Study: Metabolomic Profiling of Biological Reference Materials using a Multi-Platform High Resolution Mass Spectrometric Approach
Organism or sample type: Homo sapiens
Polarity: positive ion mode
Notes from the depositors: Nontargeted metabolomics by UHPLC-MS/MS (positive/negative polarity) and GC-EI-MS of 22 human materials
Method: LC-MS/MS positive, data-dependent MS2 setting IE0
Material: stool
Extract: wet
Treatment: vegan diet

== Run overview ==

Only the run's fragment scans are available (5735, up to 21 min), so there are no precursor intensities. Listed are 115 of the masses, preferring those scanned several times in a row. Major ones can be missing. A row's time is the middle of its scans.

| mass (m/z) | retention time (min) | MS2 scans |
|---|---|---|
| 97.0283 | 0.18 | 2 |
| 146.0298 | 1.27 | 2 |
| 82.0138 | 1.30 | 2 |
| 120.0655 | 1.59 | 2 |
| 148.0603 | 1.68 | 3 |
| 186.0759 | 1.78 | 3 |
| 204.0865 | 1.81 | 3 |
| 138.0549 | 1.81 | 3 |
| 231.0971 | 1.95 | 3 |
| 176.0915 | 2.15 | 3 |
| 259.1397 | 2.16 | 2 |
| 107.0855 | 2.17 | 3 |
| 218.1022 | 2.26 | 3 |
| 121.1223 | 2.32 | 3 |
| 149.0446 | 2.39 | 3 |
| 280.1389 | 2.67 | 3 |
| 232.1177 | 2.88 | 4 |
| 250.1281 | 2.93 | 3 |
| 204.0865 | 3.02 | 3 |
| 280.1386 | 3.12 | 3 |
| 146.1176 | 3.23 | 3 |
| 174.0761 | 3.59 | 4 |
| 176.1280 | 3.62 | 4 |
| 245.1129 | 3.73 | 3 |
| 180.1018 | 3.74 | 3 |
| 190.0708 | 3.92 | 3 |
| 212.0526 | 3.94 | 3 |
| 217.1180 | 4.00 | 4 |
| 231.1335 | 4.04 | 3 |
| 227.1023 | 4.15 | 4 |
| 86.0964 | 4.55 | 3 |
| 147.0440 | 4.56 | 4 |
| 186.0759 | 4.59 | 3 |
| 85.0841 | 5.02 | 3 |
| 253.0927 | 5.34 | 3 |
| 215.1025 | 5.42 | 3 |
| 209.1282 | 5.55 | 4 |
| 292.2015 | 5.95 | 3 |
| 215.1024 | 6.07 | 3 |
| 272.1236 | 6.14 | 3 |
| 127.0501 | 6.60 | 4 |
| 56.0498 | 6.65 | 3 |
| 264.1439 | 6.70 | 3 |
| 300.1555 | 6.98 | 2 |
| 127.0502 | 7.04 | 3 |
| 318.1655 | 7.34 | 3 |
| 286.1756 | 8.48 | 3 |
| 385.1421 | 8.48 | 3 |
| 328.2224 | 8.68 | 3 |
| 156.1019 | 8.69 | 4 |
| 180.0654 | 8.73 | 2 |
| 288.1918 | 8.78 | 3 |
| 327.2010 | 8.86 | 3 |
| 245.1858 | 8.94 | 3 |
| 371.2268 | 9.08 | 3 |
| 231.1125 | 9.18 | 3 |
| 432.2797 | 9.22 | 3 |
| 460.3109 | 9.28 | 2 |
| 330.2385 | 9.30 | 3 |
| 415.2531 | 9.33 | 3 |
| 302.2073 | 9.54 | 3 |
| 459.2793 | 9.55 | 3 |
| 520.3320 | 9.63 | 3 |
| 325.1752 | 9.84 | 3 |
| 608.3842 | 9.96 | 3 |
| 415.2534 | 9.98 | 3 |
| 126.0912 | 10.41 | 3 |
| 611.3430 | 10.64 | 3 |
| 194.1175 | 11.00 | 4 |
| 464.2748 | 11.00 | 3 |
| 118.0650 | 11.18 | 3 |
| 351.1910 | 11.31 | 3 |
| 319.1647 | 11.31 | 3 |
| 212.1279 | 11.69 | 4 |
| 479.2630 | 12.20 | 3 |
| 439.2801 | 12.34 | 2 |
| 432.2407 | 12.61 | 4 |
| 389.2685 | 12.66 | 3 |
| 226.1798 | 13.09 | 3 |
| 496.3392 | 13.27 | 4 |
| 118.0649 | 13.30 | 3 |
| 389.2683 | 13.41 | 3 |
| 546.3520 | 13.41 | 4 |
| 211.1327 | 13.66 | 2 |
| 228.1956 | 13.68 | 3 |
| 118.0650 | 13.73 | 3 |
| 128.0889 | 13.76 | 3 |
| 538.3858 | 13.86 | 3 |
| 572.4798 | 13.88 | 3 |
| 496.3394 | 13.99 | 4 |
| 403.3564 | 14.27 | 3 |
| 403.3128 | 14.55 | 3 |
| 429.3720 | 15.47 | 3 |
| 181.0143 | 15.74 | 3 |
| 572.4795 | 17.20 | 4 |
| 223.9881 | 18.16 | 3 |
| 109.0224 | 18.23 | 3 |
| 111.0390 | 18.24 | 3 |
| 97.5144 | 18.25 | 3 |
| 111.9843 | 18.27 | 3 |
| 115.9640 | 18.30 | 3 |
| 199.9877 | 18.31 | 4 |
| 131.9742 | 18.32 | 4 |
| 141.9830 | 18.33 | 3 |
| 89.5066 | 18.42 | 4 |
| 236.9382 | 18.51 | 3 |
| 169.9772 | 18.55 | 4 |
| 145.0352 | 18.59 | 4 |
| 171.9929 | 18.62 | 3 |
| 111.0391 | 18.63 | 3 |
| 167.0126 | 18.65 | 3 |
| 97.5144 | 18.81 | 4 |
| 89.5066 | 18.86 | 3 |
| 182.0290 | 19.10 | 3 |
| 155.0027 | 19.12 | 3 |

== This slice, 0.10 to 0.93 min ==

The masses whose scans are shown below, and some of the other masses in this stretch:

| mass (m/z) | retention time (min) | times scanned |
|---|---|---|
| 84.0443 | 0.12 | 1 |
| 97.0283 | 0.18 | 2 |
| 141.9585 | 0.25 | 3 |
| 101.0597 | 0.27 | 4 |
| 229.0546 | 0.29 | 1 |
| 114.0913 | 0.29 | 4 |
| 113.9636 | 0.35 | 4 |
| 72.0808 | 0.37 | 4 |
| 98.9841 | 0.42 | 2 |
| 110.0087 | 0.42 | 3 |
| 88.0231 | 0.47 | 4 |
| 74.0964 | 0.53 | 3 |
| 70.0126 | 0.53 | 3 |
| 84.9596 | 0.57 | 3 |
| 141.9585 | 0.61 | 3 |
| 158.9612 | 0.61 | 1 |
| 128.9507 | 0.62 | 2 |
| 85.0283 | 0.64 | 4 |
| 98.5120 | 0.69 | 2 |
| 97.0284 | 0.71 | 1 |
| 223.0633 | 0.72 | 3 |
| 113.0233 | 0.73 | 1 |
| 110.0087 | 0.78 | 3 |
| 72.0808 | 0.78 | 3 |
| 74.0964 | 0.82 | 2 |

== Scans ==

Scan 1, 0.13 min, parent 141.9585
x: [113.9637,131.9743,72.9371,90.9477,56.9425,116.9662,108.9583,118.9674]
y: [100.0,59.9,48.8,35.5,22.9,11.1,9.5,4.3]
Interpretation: Reads as inorganic or metal-containing ion. (p = 0.80)

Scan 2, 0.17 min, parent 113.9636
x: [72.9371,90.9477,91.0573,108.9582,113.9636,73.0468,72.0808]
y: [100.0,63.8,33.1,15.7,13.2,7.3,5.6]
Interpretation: Reads as iron adduct ion (FeC2H4NO+). (p = 0.97)

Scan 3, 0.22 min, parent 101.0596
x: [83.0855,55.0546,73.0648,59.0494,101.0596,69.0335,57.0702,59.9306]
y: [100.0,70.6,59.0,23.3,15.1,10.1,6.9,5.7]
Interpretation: C5H9O2+; most likely C5H8O2 as [M+H]+. No structure assigned. (p = 0.99).
Possible structures for C5H8O2 [M+H]+ (probability): Methyl methacrylate, C=C(C)C(=O)OC 0.20; Tiglic acid, CC=C(C)C(=O)O 0.05; not listed 0.75
Peaks: m/z 101.0596 C5H9O2+ precursor; m/z 73.0648 C4H9O+ (loss of CO); m/z 69.0335 C4H5O+ (loss of CH4O); m/z 59.0494 C3H7O+ (loss of C2H2O); m/z 57.0702 C4H9+ (loss of CO2); m/z 55.0546 C4H7+ (loss of CH2O2)

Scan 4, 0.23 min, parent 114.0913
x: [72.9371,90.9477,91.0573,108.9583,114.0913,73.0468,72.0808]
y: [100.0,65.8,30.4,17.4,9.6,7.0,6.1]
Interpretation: Ion formula C6H12NO+; adduct and structure open. This ion alone may not settle the call. Some main peaks are unassigned, so the spectrum may be mixed.

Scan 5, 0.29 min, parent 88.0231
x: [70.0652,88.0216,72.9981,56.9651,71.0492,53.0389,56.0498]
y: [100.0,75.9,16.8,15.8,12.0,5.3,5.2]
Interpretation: By mass alone: 56.0498 C3H6N+.

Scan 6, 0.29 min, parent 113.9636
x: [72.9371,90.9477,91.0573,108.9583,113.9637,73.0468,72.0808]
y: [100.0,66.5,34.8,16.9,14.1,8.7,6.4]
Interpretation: Reads as iron adduct ion (FeC2H4NO+). (p = 0.97)

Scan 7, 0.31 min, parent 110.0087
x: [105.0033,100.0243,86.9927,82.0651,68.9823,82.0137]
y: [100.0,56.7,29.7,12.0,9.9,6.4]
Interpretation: Reads as magnesium adduct ion (MgC3H4NO2+). (p = 0.96)

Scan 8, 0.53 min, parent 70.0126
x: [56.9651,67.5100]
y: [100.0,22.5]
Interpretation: Reads as inorganic or metal-containing ion. A better scan would help confirm this. (p = 0.78)

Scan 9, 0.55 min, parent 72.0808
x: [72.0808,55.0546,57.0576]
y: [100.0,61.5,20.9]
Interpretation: C4H10N+; most likely C4H9N as [M+H]+. No structure assigned. (p = 0.92).
Possible structures (probability): Pyrrolidine, C1CCNC1 as [M+H]+ 0.25; 1-amino-2-methylpropan-2-ol, CC(C)(O)CN as [M+H-H2O]+ 0.05; not listed 0.70
Peaks: m/z 72.0808 C4H10N+ precursor; m/z 55.0546 C4H7+ (loss of NH3)

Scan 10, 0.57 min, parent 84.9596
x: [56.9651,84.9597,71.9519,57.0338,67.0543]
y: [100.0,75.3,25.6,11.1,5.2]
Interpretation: Neutral losses: CO to 56.9651.

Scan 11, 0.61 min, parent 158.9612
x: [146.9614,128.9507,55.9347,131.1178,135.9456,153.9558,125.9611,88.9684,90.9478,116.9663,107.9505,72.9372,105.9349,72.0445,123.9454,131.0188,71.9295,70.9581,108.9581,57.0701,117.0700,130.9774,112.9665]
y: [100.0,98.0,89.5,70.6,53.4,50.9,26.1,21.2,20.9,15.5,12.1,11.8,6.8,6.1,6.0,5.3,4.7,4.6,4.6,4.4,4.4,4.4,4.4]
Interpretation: Reads as inorganic or metal-containing ion. (p = 0.80)

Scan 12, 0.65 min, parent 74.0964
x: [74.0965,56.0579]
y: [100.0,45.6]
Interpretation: Ion formula C4H12N+; adduct and structure open.

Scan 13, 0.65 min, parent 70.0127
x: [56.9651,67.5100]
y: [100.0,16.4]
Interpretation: Reads as inorganic or metal-containing ion. A better scan would help confirm this. (p = 0.78)

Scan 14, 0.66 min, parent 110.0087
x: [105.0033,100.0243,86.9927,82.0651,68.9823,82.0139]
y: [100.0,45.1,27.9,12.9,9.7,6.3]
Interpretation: Reads as magnesium adduct ion (MgC3H4NO2+). (p = 0.96)

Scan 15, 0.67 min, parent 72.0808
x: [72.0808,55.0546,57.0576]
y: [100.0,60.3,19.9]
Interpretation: Ion formula C4H10N+; adduct and structure open. (p = 1.00).
Peaks: m/z 72.0808 C4H10N+ precursor; m/z 55.0546 C4H7+ (loss of NH3)

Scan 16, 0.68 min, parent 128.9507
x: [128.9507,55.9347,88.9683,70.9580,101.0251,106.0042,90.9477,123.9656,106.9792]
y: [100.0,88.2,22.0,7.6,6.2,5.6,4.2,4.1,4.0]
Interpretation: Reads as inorganic or metal-containing ion. (p = 0.80)

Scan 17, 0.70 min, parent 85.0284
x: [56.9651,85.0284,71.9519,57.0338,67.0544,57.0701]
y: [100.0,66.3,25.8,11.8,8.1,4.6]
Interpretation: C4H5O2+; most likely C4H4O2 as [M+H]+. No structure assigned.

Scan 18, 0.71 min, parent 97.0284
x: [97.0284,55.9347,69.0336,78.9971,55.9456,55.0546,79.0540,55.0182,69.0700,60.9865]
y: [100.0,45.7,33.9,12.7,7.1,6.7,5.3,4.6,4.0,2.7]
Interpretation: Tentative composition C5H5O2+.

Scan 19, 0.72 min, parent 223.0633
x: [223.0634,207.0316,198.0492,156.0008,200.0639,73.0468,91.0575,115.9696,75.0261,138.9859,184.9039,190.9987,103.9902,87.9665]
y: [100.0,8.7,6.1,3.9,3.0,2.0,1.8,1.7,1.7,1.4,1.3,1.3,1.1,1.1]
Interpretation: Reads as siloxane background ion. (p = 0.95)

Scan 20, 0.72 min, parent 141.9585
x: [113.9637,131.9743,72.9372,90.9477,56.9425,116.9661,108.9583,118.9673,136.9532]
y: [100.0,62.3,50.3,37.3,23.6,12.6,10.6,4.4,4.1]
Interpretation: Reads as inorganic or metal-containing ion. (p = 0.80)

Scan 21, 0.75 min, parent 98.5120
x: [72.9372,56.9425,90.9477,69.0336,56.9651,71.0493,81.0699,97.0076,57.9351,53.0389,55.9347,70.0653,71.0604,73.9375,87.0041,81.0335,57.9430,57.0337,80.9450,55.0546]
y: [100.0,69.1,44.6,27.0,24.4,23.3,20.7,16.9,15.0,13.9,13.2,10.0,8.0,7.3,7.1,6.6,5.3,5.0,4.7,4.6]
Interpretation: Unknown.

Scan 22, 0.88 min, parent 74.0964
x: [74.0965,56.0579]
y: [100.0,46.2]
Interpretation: Ion formula C4H12N+; adduct and structure open.

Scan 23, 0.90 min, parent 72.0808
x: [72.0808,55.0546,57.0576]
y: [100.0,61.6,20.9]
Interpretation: C4H10N+; most likely C4H9N as [M+H]+. No structure assigned. (p = 0.92).
Possible structures (probability): Pyrrolidine, C1CCNC1 as [M+H]+ 0.25; 1-amino-2-methylpropan-2-ol, CC(C)(O)CN as [M+H-H2O]+ 0.05; not listed 0.70
Peaks: m/z 72.0808 C4H10N+ precursor; m/z 55.0546 C4H7+ (loss of NH3)

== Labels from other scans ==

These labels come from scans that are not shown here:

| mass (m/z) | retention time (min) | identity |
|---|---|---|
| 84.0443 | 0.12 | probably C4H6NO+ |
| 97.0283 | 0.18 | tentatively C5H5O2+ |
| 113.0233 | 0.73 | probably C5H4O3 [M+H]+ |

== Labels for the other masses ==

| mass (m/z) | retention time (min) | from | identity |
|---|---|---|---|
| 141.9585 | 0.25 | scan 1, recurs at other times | probably an inorganic or metal-containing ion (perhaps background, or a peak's tail) |
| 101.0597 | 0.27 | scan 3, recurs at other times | probably C5H8O2 [M+H]+ (perhaps background, or a peak's tail) |
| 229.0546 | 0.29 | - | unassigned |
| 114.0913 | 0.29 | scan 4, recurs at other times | probably C6H12NO+ (the spectrum may be mixed) (perhaps background, or a peak's tail) |
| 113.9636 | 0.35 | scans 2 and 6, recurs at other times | probably an iron adduct ion (perhaps background, or a peak's tail) |
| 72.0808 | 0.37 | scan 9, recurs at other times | probably C4H9N [M+H]+ (perhaps background, or a peak's tail) |
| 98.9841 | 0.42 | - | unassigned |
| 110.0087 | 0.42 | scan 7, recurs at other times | probably a magnesium adduct ion (perhaps background, or a peak's tail) |
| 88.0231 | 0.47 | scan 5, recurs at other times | unassigned (perhaps background, or a peak's tail) |
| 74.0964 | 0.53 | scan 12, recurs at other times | probably C4H12N+ (perhaps background, or a peak's tail) |
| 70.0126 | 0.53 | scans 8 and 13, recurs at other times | probably an inorganic or metal-containing ion (perhaps background, or a peak's tail) |
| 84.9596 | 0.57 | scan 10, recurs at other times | unassigned (perhaps background, or a peak's tail) |
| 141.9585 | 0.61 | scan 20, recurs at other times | probably an inorganic or metal-containing ion (perhaps background, or a peak's tail) |
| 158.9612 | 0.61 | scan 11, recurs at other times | probably an inorganic or metal-containing ion (perhaps background, or a peak's tail) |
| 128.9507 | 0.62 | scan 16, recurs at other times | probably an inorganic or metal-containing ion (perhaps background, or a peak's tail) |
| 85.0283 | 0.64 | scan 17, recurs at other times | probably C4H4O2 [M+H]+ (perhaps background, or a peak's tail) |
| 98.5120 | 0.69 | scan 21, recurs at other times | unassigned (perhaps background, or a peak's tail) |
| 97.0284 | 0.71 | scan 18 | tentatively C5H5O2+ |
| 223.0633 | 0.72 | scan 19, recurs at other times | probably a siloxane background ion (perhaps background, or a peak's tail) |
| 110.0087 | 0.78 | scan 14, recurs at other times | probably a magnesium adduct ion (perhaps background, or a peak's tail) |
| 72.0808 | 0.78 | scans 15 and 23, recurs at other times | probably C4H9N [M+H]+ (perhaps background, or a peak's tail) |
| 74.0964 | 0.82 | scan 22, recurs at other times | probably C4H12N+ (perhaps background, or a peak's tail) |